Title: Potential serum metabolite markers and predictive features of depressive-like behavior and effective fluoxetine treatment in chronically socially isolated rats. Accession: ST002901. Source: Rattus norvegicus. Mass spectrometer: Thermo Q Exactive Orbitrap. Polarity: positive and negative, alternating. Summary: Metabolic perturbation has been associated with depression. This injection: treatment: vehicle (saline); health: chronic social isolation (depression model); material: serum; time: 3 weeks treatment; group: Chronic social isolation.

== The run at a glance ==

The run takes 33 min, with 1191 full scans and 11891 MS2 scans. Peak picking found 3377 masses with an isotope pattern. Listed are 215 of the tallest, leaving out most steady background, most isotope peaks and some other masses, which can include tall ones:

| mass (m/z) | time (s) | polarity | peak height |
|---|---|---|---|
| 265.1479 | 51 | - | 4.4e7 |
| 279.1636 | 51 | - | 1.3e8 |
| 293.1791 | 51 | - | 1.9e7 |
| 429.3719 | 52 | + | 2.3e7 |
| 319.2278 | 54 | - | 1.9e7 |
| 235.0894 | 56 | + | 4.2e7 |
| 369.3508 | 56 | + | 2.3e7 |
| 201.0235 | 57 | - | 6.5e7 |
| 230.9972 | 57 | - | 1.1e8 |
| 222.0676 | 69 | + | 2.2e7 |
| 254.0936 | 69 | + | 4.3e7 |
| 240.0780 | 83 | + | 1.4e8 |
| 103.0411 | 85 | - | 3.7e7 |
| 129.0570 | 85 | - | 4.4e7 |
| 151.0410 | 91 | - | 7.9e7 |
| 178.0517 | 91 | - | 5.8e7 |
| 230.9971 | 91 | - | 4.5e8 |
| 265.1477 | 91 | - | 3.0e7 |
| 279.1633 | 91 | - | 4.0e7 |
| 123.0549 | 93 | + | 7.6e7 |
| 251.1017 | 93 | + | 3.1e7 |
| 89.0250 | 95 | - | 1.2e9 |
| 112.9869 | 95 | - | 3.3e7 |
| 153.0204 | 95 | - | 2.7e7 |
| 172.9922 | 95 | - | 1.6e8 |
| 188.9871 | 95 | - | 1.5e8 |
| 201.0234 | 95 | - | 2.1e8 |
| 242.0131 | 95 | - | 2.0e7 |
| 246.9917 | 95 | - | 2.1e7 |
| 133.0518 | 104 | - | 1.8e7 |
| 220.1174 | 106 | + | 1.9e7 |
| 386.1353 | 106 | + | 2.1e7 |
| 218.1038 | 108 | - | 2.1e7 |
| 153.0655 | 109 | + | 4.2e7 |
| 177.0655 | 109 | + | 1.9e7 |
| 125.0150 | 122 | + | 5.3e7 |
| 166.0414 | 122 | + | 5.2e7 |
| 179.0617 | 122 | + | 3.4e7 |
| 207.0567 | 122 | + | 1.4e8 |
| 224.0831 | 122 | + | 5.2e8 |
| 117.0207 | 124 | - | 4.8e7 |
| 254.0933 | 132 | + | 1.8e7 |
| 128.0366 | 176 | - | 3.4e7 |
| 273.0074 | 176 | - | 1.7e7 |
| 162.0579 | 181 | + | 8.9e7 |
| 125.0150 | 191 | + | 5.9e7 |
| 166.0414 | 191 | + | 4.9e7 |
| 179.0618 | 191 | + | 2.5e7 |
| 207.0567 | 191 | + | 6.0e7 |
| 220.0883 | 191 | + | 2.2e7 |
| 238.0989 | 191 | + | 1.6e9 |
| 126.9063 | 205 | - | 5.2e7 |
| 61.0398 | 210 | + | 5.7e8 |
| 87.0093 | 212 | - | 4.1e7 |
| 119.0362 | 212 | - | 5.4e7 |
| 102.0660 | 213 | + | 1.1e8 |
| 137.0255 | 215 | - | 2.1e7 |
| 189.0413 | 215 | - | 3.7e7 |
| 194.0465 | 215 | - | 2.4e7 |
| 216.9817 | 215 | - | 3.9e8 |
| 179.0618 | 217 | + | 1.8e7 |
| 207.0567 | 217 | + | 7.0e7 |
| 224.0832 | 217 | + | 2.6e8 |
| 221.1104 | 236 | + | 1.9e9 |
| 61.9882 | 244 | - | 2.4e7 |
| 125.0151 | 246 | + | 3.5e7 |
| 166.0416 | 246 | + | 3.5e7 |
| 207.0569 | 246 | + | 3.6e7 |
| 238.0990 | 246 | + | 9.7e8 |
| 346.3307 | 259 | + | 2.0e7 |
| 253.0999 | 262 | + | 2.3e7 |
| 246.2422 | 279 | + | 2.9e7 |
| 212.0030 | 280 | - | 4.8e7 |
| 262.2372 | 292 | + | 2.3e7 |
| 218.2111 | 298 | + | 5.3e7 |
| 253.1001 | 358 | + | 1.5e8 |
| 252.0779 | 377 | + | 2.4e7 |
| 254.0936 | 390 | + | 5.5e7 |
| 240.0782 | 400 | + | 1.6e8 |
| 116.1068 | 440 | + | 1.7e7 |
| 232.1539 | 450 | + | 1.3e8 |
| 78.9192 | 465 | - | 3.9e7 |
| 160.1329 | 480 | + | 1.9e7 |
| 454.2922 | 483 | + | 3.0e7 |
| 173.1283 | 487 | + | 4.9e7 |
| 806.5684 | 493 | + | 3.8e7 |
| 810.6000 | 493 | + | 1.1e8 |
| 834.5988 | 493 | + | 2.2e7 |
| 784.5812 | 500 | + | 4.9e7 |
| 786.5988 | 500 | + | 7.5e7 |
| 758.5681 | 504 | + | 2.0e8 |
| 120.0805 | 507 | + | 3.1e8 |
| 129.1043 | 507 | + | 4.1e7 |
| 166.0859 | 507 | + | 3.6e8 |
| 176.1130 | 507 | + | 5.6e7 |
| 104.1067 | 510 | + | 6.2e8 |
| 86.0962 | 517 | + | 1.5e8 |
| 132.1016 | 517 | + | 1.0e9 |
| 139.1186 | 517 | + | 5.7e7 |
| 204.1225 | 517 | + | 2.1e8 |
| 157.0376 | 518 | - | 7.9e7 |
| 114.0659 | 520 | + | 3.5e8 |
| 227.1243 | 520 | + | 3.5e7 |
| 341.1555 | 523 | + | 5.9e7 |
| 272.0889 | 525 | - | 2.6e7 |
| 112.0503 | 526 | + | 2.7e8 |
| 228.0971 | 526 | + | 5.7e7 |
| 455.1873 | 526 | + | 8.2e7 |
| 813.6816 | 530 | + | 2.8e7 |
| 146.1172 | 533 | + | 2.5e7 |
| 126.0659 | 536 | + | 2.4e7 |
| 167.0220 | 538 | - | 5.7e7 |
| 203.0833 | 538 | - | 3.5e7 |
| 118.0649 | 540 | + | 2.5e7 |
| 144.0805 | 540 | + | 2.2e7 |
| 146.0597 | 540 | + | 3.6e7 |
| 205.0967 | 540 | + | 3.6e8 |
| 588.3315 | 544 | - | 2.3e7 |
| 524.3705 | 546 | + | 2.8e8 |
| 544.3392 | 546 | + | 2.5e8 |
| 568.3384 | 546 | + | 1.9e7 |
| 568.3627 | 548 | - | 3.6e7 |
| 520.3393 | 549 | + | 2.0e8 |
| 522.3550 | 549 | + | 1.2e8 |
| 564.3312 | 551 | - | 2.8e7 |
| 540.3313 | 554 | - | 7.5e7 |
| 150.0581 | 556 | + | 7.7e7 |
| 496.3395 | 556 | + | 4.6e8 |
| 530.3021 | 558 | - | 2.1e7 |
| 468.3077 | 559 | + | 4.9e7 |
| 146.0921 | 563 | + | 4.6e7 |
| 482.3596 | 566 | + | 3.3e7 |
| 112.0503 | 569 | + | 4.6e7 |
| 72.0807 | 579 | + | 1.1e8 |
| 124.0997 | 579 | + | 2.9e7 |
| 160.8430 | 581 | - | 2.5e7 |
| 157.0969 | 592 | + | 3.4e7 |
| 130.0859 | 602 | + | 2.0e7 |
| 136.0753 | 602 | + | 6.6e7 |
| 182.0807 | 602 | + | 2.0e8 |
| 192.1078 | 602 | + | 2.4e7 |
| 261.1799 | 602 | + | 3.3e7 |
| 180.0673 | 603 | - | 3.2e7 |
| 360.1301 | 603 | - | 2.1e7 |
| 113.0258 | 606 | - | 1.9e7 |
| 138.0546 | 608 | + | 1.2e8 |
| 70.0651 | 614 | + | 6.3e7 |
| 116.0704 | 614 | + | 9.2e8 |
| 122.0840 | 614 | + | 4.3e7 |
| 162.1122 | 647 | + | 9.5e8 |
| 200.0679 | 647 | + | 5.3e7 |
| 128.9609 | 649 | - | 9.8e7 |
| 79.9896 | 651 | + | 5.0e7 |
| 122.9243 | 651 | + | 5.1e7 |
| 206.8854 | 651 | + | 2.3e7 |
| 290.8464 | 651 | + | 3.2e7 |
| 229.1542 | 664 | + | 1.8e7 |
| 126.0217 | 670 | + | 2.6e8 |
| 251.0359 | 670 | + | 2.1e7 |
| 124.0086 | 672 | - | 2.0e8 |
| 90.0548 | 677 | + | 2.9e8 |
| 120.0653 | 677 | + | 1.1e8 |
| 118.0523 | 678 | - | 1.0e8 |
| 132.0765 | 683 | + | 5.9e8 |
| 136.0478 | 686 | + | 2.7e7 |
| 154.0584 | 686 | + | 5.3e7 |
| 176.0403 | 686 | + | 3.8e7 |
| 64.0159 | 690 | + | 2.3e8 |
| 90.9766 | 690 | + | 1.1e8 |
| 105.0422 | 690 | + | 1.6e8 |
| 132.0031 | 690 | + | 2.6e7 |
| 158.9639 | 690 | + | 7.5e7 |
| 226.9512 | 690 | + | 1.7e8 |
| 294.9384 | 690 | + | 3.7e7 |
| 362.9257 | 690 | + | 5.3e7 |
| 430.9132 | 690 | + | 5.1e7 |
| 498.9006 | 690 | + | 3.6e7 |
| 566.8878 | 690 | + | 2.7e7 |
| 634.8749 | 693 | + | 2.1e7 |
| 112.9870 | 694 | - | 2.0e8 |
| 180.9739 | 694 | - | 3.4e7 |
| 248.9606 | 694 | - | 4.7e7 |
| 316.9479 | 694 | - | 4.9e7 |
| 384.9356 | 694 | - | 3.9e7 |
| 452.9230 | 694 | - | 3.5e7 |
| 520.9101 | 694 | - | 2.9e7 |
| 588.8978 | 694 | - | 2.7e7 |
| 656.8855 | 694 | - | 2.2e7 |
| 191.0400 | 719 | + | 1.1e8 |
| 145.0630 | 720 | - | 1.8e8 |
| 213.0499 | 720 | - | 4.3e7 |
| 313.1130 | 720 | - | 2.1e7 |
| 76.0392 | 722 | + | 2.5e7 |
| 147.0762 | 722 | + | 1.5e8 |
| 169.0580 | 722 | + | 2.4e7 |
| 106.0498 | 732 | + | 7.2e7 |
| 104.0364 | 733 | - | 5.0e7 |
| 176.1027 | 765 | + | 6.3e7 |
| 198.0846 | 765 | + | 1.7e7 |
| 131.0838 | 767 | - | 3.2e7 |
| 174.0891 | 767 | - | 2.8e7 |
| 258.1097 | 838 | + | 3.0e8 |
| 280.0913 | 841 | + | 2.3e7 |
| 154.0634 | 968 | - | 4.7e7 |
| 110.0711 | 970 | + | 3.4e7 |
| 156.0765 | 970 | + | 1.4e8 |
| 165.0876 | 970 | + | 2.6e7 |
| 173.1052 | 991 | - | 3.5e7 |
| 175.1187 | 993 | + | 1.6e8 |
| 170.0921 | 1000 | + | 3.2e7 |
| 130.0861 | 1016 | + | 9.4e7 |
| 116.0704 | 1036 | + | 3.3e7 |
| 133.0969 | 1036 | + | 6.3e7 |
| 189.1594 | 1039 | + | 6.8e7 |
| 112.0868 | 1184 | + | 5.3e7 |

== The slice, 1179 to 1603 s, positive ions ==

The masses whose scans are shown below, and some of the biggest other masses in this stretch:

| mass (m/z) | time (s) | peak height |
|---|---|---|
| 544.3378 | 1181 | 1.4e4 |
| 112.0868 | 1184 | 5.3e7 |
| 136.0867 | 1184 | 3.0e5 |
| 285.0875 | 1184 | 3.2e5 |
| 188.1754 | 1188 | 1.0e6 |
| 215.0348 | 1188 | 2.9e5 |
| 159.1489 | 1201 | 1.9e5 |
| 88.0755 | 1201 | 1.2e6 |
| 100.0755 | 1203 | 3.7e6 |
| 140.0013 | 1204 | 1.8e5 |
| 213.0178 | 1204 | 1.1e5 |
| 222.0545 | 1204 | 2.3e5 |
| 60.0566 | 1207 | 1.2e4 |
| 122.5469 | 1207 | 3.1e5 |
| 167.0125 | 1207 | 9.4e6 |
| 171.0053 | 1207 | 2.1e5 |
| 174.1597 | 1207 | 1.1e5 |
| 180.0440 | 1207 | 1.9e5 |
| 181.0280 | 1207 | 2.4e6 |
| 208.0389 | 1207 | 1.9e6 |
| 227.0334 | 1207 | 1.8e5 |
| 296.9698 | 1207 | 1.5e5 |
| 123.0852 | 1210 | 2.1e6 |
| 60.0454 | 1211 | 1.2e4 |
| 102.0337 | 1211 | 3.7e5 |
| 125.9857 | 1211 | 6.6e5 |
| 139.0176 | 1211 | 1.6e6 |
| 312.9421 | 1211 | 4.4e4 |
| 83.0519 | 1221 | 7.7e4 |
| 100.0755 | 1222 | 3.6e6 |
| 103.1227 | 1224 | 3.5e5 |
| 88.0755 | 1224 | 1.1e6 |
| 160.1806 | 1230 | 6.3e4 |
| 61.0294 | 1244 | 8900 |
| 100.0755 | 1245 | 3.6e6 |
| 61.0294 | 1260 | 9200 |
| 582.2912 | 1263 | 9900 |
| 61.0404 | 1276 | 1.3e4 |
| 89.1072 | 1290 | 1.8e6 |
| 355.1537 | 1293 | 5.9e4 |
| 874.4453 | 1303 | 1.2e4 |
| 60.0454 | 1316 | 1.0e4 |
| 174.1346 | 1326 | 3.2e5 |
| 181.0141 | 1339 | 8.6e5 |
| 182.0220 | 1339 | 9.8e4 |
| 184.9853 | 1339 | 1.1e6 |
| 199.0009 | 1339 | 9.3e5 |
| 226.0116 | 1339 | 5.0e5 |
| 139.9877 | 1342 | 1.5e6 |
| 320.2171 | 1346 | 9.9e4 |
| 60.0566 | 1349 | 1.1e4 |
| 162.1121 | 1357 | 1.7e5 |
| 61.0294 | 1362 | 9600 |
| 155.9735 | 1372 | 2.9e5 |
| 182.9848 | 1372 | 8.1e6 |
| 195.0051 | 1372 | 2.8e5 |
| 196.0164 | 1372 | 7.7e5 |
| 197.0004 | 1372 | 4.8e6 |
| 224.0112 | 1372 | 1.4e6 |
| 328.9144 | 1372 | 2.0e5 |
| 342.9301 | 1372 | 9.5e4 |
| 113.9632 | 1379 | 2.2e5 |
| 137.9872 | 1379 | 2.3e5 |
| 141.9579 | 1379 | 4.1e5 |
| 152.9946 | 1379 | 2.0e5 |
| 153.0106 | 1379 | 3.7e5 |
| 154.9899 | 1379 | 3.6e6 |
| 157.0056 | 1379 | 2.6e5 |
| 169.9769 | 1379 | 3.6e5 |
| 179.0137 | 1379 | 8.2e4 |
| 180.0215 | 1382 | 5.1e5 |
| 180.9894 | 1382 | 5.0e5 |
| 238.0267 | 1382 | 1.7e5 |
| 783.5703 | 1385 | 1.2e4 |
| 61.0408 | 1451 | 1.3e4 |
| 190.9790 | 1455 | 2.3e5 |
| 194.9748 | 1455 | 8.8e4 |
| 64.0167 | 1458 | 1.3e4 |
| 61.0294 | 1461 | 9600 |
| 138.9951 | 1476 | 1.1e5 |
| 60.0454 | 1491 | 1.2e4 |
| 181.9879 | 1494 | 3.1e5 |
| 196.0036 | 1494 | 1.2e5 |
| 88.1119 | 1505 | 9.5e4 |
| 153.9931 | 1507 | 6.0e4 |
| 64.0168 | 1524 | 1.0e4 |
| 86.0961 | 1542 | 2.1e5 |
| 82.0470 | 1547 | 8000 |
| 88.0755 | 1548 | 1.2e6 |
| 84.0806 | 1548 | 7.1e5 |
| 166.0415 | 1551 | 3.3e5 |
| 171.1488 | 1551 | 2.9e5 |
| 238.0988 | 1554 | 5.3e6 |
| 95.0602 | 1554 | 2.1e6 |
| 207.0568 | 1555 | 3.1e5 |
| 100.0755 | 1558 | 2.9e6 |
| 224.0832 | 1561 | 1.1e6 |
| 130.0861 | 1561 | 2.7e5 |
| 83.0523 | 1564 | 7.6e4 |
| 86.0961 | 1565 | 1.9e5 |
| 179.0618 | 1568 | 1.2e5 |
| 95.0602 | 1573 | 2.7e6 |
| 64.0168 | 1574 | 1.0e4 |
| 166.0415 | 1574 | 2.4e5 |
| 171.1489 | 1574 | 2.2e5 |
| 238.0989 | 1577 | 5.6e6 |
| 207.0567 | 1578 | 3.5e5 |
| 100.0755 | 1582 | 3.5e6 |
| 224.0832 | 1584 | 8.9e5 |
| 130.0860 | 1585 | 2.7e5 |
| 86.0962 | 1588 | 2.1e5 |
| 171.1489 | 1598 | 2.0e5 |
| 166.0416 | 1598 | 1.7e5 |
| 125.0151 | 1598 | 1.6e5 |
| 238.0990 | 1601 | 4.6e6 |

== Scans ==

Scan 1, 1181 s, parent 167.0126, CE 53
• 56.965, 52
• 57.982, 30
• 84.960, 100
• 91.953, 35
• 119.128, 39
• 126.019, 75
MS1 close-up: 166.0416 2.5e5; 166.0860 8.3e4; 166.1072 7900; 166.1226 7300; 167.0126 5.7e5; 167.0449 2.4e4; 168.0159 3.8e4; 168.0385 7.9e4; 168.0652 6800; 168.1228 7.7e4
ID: Reads as inorganic or metal-containing ion.

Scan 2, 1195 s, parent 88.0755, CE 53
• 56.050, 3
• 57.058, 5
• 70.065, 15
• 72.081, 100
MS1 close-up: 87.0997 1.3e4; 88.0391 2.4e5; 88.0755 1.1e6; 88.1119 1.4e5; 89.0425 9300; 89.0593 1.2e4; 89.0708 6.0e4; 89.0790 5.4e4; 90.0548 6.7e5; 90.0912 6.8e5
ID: Likely formula C4H9NO ([M+H]+, ion C4H10NO+).

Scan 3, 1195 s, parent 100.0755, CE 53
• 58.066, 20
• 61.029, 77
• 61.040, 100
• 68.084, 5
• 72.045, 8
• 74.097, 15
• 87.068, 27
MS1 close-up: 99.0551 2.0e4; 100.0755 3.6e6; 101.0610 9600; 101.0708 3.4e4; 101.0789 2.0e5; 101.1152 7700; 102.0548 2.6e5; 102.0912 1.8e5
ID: The ion is C5H10NO+. This scan alone may not settle the call. Some main peaks are unassigned, so the spectrum may be mixed.

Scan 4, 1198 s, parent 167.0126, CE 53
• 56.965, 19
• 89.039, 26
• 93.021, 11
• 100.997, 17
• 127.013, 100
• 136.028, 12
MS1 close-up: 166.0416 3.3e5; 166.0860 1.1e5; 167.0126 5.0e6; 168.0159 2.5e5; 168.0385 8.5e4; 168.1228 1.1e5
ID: Likely calcium adduct ion: CaC5H7N2O2+. This scan alone may not settle the call.

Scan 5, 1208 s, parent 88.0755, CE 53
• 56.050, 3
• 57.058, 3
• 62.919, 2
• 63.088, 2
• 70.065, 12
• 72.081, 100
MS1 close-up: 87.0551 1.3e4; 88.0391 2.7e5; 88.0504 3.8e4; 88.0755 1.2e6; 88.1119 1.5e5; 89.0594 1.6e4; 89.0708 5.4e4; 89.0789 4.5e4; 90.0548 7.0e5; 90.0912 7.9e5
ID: Likely formula C4H9NO ([M+H]+, ion C4H10NO+).

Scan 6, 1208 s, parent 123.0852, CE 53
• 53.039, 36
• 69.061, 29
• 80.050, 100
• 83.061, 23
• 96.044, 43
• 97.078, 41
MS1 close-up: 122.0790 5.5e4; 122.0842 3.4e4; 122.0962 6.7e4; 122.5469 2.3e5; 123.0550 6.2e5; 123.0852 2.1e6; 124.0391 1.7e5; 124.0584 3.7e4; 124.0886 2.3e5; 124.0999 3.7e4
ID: Unassigned.

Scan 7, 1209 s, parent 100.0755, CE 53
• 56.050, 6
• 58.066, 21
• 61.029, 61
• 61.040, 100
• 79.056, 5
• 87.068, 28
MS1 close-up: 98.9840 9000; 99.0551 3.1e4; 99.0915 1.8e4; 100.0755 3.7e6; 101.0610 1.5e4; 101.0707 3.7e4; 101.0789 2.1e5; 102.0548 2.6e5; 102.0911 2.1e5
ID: The ion is C5H10NO+. Some main peaks are unassigned, so the spectrum may be mixed.

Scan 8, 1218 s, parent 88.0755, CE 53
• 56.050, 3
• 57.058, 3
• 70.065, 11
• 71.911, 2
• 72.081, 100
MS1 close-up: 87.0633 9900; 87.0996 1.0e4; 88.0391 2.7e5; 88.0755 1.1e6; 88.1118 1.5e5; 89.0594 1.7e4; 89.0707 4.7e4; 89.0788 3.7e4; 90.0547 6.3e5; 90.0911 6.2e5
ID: Likely formula C4H9NO ([M+H]+, ion C4H10NO+).

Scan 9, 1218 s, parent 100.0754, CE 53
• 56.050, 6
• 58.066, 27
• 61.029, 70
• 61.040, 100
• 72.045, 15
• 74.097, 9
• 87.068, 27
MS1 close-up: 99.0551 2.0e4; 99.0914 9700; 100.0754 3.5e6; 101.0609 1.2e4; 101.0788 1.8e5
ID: The ion is C5H10NO+. Some main peaks are unassigned, so the spectrum may be mixed.

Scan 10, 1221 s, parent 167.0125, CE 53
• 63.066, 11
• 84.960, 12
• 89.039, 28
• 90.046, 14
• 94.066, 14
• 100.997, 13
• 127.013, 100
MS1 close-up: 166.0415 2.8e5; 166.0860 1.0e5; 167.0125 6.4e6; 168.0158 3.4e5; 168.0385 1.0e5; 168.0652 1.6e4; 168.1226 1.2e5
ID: Likely calcium adduct ion: CaC5H7N2O2+. This scan alone may not settle the call.

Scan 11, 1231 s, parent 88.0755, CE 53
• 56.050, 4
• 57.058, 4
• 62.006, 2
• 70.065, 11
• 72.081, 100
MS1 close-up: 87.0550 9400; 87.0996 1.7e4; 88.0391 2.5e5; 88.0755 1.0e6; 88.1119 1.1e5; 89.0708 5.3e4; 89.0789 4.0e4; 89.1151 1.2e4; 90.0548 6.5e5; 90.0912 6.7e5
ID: Likely formula C4H9NO ([M+H]+, ion C4H10NO+).

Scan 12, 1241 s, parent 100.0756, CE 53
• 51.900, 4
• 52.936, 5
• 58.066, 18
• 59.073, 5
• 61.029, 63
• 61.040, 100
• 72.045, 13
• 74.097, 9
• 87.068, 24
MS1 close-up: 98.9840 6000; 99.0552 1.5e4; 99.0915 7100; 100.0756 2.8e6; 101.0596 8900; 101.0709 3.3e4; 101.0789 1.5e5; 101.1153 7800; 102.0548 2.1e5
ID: The ion is C5H10NO+. Some main peaks are unassigned, so the spectrum may be mixed.

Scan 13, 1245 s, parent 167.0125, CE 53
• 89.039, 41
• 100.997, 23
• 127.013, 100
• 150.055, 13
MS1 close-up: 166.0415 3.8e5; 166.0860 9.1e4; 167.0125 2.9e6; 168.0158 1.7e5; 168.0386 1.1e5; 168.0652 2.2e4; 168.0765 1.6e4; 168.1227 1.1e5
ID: Reads as inorganic or metal-containing ion. This scan alone may not settle the call.

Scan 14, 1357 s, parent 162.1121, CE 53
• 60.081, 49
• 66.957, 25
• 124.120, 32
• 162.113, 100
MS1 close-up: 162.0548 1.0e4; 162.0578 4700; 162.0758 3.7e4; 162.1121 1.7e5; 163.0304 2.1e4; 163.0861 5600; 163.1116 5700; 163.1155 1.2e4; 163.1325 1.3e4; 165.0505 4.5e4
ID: The ion is C7H16NO3+.

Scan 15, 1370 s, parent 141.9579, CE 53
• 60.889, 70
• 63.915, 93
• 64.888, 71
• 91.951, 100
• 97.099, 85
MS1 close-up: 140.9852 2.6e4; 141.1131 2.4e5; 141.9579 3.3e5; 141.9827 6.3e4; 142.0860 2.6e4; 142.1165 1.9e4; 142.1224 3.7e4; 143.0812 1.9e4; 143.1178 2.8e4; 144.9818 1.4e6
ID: Reads as inorganic or metal-containing ion.

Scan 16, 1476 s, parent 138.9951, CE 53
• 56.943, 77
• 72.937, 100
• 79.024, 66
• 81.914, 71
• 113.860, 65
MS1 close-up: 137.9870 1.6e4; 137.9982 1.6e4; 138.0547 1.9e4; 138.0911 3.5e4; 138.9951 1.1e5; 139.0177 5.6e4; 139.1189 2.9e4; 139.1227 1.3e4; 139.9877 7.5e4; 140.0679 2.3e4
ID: Reads as inorganic or metal-containing ion. The spectrum may be mixed.

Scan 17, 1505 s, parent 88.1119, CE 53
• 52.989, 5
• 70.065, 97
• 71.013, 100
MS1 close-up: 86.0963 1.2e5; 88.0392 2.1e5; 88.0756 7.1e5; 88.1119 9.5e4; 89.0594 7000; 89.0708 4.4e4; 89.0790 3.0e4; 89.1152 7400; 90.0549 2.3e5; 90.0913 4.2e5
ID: The ion is C5H14N+. The spectrum may be mixed.

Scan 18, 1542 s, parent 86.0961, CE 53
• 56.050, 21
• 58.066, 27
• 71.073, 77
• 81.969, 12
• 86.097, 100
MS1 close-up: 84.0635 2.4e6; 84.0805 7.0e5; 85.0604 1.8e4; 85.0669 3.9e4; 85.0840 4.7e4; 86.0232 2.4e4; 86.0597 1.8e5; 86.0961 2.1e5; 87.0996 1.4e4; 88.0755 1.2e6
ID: The ion is C5H12N+. Class: Organonitrogen compounds.
Annotated peaks: 56.050 C3H6N+ (C2H6 lost) | 58.066 C3H8N+ (C2H4 lost) | 86.097 C5H12N+ precursor

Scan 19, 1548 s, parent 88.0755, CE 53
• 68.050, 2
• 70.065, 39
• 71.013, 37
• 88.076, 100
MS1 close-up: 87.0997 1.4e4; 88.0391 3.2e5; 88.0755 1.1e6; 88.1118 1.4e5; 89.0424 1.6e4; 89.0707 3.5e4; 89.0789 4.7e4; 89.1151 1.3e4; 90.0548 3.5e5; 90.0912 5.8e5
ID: Likely formula C4H9NO ([M+H]+, ion C4H10NO+).
Annotated peaks: 70.065 C4H8N+ (H2O lost) | 88.076 C4H10NO+ precursor
Possible structures for C4H9NO [M+H]+ (probability): 2-(1-Aziridinyl)ethanol, OCCN1CC1: 17% | pyrrolidin-3-ol, OC1CCNC1: 6% | Morpholine, C1COCCN1: 6% | 3-aminobutan-2-one, CC(=O)C(C)N: 4% | other: 67%

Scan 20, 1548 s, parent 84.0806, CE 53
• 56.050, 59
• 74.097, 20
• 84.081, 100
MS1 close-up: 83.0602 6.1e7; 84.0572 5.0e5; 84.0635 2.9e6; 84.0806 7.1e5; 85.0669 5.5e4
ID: The ion is C5H10N+.
Annotated peaks: 56.050 C3H6N+ (C2H4 lost) | 84.081 C5H10N+ precursor
Possible structures for C5H11NO [M+H-H2O]+ (probability): N-Butylformamide, CCCCNC=O: 17% | Diethylformamide, CCN(C=O)CC: 3% | other: 80%

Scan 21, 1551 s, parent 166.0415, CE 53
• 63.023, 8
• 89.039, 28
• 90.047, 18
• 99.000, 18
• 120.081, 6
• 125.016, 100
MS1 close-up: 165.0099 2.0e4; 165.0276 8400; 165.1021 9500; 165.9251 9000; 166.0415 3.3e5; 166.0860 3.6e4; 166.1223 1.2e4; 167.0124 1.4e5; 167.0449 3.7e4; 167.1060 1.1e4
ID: The ion is C9H9ClN+.
Annotated peaks: 63.023 C5H3+ | 89.039 C7H5+ (C2H4ClN lost) | 90.047 C7H6+• | 99.000 C5H4Cl+ (C4H5N lost) | 125.016 C7H6Cl+ (C2H3N lost)

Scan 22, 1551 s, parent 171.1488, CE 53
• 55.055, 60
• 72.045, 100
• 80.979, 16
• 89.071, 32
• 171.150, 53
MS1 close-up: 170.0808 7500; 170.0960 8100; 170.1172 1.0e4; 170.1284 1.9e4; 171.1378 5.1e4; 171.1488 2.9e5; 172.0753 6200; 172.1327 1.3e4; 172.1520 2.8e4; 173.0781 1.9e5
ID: Likely formula C9H18N2O ([M+H]+, ion C9H19N2O+).
Annotated peaks: 55.055 C4H7+ | 72.045 C3H6NO+ (C6H13N lost) | 89.071 C3H9N2O+ (C6H10 lost) | 171.150 C9H19N2O+ precursor
Possible structures for C9H18N2O [M+H]+ (probability): 3-Cyclohexyl-1,1-dimethylurea, CN(C)C(=O)NC1CCCCC1: 33% | N,N,4,4,6-pentamethyl-5,6-dihydro-1,3-oxazin-2-amine, CC1CC(C)(C)N=C(N(C)C)O1: 5% | other: 62%

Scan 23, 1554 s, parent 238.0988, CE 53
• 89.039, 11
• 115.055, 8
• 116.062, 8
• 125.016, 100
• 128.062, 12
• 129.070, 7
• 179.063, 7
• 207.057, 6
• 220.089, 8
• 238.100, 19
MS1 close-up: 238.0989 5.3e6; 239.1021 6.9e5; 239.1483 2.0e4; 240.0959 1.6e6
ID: [M+H]+, C13H16ClNO, CNC1(c2ccccc2Cl)CCCCC1=O, Ketamine [level 2]. (Benzenoids > Benzene and substituted derivatives).
Annotated peaks: 89.039 C7H5+ | 115.055 C9H7+ | 125.016 C7H6Cl+ chlorobenzyl | 128.062 C10H8+• | 129.070 C10H9+ | 238.100 C13H17ClNO+ precursor

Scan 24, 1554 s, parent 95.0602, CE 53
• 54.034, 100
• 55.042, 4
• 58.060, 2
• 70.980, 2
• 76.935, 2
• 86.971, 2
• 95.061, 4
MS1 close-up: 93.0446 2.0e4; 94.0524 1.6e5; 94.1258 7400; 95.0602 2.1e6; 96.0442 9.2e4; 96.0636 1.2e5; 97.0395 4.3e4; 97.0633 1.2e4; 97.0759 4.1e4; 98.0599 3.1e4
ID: The ion is C5H7N2+.
Annotated peaks: 54.034 C3H4N+ (C2H3N lost) | 95.061 C5H7N2+ precursor

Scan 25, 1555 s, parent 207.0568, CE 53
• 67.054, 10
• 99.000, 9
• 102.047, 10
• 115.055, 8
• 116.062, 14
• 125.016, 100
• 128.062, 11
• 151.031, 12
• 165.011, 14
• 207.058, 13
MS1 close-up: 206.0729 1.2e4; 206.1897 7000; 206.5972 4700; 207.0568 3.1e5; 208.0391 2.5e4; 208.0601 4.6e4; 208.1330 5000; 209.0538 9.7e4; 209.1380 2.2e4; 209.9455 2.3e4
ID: The ion is C12H12ClO+.
Annotated peaks: 67.054 C5H7+ | 99.000 C5H4Cl+ | 115.055 C9H7+ (C3H5ClO lost) | 116.062 C9H8+• | 125.016 C7H6Cl+ (C5H6O lost) | 128.062 C10H8+• | 151.031 C9H8Cl+ (C3H4O lost) | 165.011 C9H6ClO+ (C3H6 lost) | 207.058 C12H12ClO+ precursor

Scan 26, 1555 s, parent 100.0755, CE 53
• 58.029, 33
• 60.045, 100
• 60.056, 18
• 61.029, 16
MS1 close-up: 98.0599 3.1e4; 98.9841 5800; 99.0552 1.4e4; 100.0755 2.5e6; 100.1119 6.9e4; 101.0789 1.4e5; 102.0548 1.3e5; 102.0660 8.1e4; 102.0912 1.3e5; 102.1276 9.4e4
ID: The ion is C5H10NO+.
Annotated peaks: 58.029 C2H4NO+ (C3H6 lost) | 60.045 C2H6NO+ (C3H4 lost)

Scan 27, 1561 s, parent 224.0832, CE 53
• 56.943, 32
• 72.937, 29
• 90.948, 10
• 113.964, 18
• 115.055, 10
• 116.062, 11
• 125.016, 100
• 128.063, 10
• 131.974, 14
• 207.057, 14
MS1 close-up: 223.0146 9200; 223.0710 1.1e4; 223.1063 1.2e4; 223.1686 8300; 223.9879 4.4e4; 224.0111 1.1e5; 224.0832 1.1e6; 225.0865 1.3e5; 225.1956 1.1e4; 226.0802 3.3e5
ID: The ion is C12H15ClNO+. Class: Benzene and substituted derivatives.
Annotated peaks: 115.055 C9H7+ | 116.062 C9H8+• | 125.016 C7H6Cl+ (C5H9NO lost) | 207.057 C12H12ClO+ (NH3 lost)

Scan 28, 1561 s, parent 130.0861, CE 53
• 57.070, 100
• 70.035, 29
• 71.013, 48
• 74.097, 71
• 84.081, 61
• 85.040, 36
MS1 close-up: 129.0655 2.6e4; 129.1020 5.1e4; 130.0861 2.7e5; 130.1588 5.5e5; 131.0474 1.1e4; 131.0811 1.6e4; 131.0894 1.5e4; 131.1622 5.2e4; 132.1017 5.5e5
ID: Likely formula C6H11NO2 ([M+H]+, ion C6H12NO2+).
Annotated peaks: 57.070 C4H9+ (C2H3NO2 lost) | 71.013 C3H3O2+ (C3H9N lost) | 74.097 C4H12N+ (C2O2 lost) | 84.081 C5H10N+ (CH2O2 lost)
Possible structures for C6H11NO2 [M+H]+ (probability): Pipecolic acid, O=C(O)C1CCCCN1: 21% | 2-imino-4-methylpentanoic acid, CC(C)CC(=N)C(=O)O: 3% | other: 76%

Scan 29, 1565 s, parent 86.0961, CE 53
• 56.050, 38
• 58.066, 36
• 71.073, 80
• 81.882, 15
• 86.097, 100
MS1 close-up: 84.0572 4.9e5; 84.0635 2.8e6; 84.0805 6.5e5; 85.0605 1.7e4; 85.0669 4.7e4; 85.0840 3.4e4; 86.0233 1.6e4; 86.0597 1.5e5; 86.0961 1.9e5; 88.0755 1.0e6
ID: The ion is C5H12N+.
Annotated peaks: 56.050 C3H6N+ (C2H6 lost) | 58.066 C3H8N+ (C2H4 lost) | 86.097 C5H12N+ precursor

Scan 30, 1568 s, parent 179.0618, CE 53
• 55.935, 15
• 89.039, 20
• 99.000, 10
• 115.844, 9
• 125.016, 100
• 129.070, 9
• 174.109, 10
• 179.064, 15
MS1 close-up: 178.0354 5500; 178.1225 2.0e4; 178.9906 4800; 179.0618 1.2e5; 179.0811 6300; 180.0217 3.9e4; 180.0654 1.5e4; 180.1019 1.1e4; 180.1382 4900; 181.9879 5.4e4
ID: The ion is C11H12Cl+. Class: Benzene and substituted derivatives.
Annotated peaks: 89.039 C7H5+ (C4H7Cl lost) | 99.000 C5H4Cl+ (C6H8 lost) | 125.016 C7H6Cl+ (C4H6 lost) | 129.070 C10H9+ (CH3Cl lost) | 179.064 C11H12Cl+ precursor
Possible structures for C11H13ClO [M+H-H2O]+ (probability): 1-(2-chlorophenyl)cyclopentan-1-ol, OC1(c2ccccc2Cl)CCCC1: 3% | (2-chlorophenyl)-cyclobutylmethanol, OC(c1ccccc1Cl)C1CCC1: 3% | 1-[(2-chlorophenyl)methyl]cyclobutan-1-ol, OC1(Cc2ccccc2Cl)CCC1: 3% | (4-chlorophenyl)-cyclobutylmethanol, OC(c1ccc(Cl)cc1)C1CCC1: 3% | other: 88%

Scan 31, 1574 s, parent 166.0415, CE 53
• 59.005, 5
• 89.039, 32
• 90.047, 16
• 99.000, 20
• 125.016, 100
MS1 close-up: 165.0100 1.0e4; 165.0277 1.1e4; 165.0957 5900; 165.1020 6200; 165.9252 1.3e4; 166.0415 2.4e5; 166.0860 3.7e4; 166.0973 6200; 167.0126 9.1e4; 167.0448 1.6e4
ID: The ion is C9H9ClN+. Class: Benzene and substituted derivatives.
Annotated peaks: 89.039 C7H5+ (C2H4ClN lost) | 90.047 C7H6+• | 99.000 C5H4Cl+ (C4H5N lost) | 125.016 C7H6Cl+ (C2H3N lost)

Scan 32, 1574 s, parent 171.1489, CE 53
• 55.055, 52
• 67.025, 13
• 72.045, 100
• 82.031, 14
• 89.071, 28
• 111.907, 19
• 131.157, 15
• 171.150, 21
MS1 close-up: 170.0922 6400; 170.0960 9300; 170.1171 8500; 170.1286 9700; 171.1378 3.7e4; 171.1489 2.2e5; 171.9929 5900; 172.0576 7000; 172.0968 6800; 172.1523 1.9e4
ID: Likely formula C9H18N2O ([M+H]+, ion C9H19N2O+).
Annotated peaks: 55.055 C4H7+ | 72.045 C3H6NO+ (C6H13N lost) | 89.071 C3H9N2O+ (C6H10 lost) | 171.150 C9H19N2O+ precursor
Possible structures for C9H18N2O [M+H]+ (probability): 3-Cyclohexyl-1,1-dimethylurea, CN(C)C(=O)NC1CCCCC1: 32% | N,N,4,4,6-pentamethyl-5,6-dihydro-1,3-oxazin-2-amine, CC1CC(C)(C)N=C(N(C)C)O1: 5% | other: 63%

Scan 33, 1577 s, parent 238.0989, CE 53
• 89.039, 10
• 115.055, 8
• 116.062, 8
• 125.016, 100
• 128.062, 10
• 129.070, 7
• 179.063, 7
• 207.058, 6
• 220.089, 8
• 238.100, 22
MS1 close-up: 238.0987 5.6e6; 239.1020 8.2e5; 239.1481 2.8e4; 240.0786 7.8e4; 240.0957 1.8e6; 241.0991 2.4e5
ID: Neutral formula C13H16ClNO ([M+H]+); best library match Ketamine, SMILES CNC1(c2ccccc2Cl)CCCCC1=O.
Annotated peaks: 89.039 C7H5+ | 115.055 C9H7+ | 125.016 C7H6Cl+ chlorobenzyl | 128.062 C10H8+• | 129.070 C10H9+ | 238.100 C13H17ClNO+ precursor

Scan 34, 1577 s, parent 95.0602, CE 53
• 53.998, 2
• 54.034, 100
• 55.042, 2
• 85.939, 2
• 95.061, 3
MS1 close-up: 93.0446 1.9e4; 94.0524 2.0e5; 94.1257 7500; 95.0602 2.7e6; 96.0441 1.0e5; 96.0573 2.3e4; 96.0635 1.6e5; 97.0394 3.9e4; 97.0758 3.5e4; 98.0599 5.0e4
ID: The ion is C5H7N2+.
Annotated peaks: 54.034 C3H4N+ (C2H3N lost) | 95.061 C5H7N2+ precursor

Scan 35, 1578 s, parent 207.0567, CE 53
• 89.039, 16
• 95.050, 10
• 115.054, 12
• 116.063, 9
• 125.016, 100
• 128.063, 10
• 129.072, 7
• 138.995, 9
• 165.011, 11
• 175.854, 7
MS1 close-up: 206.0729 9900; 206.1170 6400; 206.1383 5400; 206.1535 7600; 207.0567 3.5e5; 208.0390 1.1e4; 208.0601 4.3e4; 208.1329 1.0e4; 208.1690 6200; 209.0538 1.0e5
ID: The ion is C12H12ClO+.
Annotated peaks: 89.039 C7H5+ | 95.050 C6H7O+ | 115.054 C9H7+ (C3H5ClO lost) | 125.016 C7H6Cl+ (C5H6O lost) | 128.063 C10H8+• | 138.995 C7H4ClO+ (C5H8 lost) | 165.011 C9H6ClO+ (C3H6 lost)

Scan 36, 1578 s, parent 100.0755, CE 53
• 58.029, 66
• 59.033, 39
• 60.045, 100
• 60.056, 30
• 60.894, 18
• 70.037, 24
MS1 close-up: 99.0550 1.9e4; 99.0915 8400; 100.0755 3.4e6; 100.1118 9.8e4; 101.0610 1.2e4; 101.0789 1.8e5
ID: The ion is C5H10NO+.
Annotated peaks: 58.029 C2H4NO+ (C3H6 lost) | 60.045 C2H6NO+ (C3H4 lost)

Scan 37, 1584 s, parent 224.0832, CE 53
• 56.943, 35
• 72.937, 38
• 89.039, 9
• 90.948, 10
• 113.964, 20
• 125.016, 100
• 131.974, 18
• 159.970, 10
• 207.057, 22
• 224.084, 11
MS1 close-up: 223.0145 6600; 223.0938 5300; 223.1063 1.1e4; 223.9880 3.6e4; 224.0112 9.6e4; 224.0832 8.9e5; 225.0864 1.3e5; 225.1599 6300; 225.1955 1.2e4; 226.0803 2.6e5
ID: The ion is C12H15ClNO+.
Annotated peaks: 89.039 C7H5+ | 125.016 C7H6Cl+ (C5H9NO lost) | 207.057 C12H12ClO+ (NH3 lost) | 224.084 C12H15ClNO+ precursor

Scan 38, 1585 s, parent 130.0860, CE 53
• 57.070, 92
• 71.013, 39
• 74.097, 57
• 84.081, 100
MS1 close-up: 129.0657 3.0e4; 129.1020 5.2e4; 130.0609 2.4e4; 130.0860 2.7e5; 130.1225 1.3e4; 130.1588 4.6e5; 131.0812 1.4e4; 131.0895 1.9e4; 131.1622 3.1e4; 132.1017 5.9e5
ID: The ion is C6H12NO2+.
Annotated peaks: 57.070 C4H9+ (C2H3NO2 lost) | 71.013 C3H3O2+ (C3H9N lost) | 74.097 C4H12N+ (C2O2 lost) | 84.081 C5H10N+ (CH2O2 lost)
Possible structures for C6H11NO2 [M+H]+ (probability): Pipecolic acid, O=C(O)C1CCCCN1: 11% | other: 89%

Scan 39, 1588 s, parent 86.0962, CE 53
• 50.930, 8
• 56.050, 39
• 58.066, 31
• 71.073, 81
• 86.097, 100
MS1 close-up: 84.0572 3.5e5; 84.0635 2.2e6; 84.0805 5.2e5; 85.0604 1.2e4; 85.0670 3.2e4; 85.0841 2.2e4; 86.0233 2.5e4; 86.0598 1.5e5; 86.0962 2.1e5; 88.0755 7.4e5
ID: The ion is C5H12N+. Class: Organonitrogen compounds.
Annotated peaks: 56.050 C3H6N+ (C2H6 lost) | 58.066 C3H8N+ (C2H4 lost) | 86.097 C5H12N+ precursor

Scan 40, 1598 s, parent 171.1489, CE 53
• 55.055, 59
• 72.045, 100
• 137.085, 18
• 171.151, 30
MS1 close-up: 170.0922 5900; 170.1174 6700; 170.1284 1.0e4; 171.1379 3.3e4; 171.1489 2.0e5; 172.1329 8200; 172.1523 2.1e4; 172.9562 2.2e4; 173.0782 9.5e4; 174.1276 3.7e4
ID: The ion is C9H19N2O+. Class: Organic carbonic acids and derivatives.
Annotated peaks: 55.055 C4H7+ | 72.045 C3H6NO+ (C6H13N lost) | 171.151 C9H19N2O+ precursor
Possible structures for C9H18N2O [M+H]+ (probability): 3-Cyclohexyl-1,1-dimethylurea, CN(C)C(=O)NC1CCCCC1: 25% | other: 75%

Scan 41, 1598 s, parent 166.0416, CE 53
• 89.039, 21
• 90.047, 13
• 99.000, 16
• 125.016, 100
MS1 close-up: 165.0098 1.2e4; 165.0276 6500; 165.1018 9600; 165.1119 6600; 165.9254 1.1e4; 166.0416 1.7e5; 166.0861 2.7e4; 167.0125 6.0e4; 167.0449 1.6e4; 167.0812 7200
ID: The ion is C9H9ClN+. Class: Benzene and substituted derivatives.
Annotated peaks: 89.039 C7H5+ (C2H4ClN lost) | 90.047 C7H6+• | 99.000 C5H4Cl+ (C4H5N lost) | 125.016 C7H6Cl+ (C2H3N lost)

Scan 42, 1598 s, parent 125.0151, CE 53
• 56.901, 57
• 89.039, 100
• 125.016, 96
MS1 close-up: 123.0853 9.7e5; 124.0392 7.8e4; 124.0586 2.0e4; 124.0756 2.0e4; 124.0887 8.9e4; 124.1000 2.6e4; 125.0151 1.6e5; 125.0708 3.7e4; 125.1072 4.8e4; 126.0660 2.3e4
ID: The ion is C7H6Cl+. Possibly formed in the source.
Annotated peaks: 89.039 C7H5+ (HCl lost) | 125.016 C7H6Cl+ precursor

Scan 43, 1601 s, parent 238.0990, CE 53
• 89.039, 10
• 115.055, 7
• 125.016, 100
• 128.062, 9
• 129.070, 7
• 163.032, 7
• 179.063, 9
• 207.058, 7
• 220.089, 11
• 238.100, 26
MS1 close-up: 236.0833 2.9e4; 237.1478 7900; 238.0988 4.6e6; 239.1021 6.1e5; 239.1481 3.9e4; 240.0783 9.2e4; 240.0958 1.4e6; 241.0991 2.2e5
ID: Ketamine, C13H16ClNO, [M+H]+, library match (level 2). SMILES CNC1(c2ccccc2Cl)CCCCC1=O.
Annotated peaks: 89.039 C7H5+ | 115.055 C9H7+ | 125.016 C7H6Cl+ chlorobenzyl | 129.070 C10H9+ | 163.032 C10H8Cl+ (C3H9NO lost) | 238.100 C13H17ClNO+ precursor

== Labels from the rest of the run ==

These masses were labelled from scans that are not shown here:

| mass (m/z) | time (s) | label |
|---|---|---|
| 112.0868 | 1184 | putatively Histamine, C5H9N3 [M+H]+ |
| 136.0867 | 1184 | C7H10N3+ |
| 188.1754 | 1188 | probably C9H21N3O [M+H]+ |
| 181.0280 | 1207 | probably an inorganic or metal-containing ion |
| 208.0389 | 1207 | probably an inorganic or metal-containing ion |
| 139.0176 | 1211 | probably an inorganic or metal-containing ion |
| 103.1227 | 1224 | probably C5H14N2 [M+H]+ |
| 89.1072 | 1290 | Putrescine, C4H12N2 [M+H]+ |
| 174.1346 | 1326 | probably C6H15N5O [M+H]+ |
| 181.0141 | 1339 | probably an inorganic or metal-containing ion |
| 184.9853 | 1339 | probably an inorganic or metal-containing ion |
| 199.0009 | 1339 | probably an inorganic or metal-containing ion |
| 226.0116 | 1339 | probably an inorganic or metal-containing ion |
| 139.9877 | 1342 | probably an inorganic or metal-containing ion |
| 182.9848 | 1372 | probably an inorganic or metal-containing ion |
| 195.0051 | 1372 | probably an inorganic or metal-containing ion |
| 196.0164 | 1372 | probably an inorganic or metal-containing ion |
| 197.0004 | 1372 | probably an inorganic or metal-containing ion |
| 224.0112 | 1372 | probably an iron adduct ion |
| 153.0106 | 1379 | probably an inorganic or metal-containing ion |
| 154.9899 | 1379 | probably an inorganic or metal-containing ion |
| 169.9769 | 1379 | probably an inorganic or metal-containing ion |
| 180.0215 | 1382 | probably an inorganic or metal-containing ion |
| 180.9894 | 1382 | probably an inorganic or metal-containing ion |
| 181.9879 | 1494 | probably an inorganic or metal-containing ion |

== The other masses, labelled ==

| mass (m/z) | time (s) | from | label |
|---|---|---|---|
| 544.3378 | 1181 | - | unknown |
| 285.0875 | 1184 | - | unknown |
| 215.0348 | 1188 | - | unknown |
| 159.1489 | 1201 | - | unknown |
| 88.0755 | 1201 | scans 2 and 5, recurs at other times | probably C4H9NO [M+H]+ (perhaps background, or a peak's tail) |
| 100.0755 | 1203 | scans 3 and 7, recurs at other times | probably C5H10NO+ (the spectrum may be mixed) (perhaps background, or a peak's tail) |
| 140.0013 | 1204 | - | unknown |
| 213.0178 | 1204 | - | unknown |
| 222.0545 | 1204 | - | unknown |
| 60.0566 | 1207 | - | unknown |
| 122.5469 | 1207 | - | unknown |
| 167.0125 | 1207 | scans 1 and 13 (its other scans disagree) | probably an inorganic or metal-containing ion |
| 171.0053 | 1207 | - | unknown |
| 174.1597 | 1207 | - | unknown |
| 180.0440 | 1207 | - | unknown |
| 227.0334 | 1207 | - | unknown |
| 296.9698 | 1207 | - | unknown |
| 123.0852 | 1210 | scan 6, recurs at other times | unknown (perhaps background, or a peak's tail) |
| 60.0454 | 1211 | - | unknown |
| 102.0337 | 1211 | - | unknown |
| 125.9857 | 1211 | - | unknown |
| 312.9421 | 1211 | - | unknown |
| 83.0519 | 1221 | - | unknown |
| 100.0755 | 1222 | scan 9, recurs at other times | probably C5H10NO+ (the spectrum may be mixed) (perhaps background, or a peak's tail) |
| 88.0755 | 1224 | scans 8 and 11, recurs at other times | probably C4H9NO [M+H]+ (perhaps background, or a peak's tail) |
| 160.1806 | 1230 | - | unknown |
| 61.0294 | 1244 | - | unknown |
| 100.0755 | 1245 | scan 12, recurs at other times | probably C5H10NO+ (the spectrum may be mixed) (perhaps background, or a peak's tail) |
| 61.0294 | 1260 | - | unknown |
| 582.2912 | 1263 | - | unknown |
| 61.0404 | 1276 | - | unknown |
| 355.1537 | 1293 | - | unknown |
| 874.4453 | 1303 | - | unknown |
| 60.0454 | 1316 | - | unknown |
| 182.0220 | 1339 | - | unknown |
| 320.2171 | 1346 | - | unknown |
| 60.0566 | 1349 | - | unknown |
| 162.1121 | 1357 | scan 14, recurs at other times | probably C7H16NO3+ (perhaps background, or a peak's tail) |
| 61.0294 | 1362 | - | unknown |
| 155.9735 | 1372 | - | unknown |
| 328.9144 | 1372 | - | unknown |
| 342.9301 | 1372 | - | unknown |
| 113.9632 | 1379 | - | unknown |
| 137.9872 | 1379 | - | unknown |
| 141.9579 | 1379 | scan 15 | probably an inorganic or metal-containing ion |
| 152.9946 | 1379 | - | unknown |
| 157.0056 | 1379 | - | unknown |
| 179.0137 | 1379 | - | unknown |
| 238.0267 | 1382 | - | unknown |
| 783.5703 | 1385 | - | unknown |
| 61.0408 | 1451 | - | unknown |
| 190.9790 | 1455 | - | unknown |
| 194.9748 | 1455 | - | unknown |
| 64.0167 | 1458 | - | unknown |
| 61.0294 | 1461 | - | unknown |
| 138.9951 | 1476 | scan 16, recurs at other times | probably an inorganic or metal-containing ion (perhaps background, or a peak's tail) |
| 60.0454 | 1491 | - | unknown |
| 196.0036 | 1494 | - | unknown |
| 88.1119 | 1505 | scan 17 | probably C5H14N+ (the spectrum may be mixed) |
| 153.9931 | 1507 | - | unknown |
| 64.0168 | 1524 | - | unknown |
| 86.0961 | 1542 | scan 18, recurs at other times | C5H12N+ (perhaps background, or a peak's tail) |
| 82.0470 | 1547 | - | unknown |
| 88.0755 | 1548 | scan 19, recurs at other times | probably C4H9NO [M+H]+ (perhaps background, or a peak's tail) |
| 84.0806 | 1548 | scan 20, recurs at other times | C5H10N+ (perhaps background, or a peak's tail) |
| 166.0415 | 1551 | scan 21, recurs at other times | C9H9ClN+ (perhaps background, or a peak's tail) |
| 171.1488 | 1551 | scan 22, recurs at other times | probably C9H18N2O [M+H]+ (perhaps background, or a peak's tail) |
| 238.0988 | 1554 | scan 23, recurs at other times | putatively Ketamine, C13H16ClNO [M+H]+ (perhaps background, or a peak's tail) |
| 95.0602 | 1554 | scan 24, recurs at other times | C5H7N2+ (perhaps background, or a peak's tail) |
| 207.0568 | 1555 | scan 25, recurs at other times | C12H12ClO+ (perhaps background, or a peak's tail) |
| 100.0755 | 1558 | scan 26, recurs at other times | C5H10NO+ (perhaps background, or a peak's tail) |
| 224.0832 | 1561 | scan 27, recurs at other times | C12H15ClNO+ (perhaps background, or a peak's tail) |
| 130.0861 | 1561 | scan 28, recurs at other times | probably C6H11NO2 [M+H]+ (perhaps background, or a peak's tail) |
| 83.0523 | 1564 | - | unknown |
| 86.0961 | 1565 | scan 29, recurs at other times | C5H12N+ (perhaps background, or a peak's tail) |
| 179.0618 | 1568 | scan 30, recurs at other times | C11H12Cl+ (perhaps background, or a peak's tail) |
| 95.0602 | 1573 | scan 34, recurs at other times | C5H7N2+ (perhaps background, or a peak's tail) |
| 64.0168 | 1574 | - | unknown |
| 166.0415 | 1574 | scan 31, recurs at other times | C9H9ClN+ (perhaps background, or a peak's tail) |
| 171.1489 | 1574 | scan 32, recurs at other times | probably C9H18N2O [M+H]+ (perhaps background, or a peak's tail) |
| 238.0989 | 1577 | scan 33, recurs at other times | putatively Ketamine, C13H16ClNO [M+H]+ (perhaps background, or a peak's tail) |
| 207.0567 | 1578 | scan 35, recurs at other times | C12H12ClO+ (perhaps background, or a peak's tail) |
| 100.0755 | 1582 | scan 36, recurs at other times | C5H10NO+ (perhaps background, or a peak's tail) |
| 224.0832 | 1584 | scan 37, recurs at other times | C12H15ClNO+ (perhaps background, or a peak's tail) |
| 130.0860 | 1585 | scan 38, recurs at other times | C6H12NO2+ (perhaps background, or a peak's tail) |
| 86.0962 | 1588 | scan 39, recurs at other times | C5H12N+ (perhaps background, or a peak's tail) |
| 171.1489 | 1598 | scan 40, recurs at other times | C9H19N2O+ (perhaps background, or a peak's tail) |
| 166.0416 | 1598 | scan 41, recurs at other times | C9H9ClN+ (perhaps background, or a peak's tail) |
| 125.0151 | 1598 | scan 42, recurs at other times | probably C7H6Cl+ (perhaps background, or a peak's tail) |
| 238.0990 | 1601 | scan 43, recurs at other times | putatively Ketamine, C13H16ClNO [M+H]+ (perhaps background, or a peak's tail) |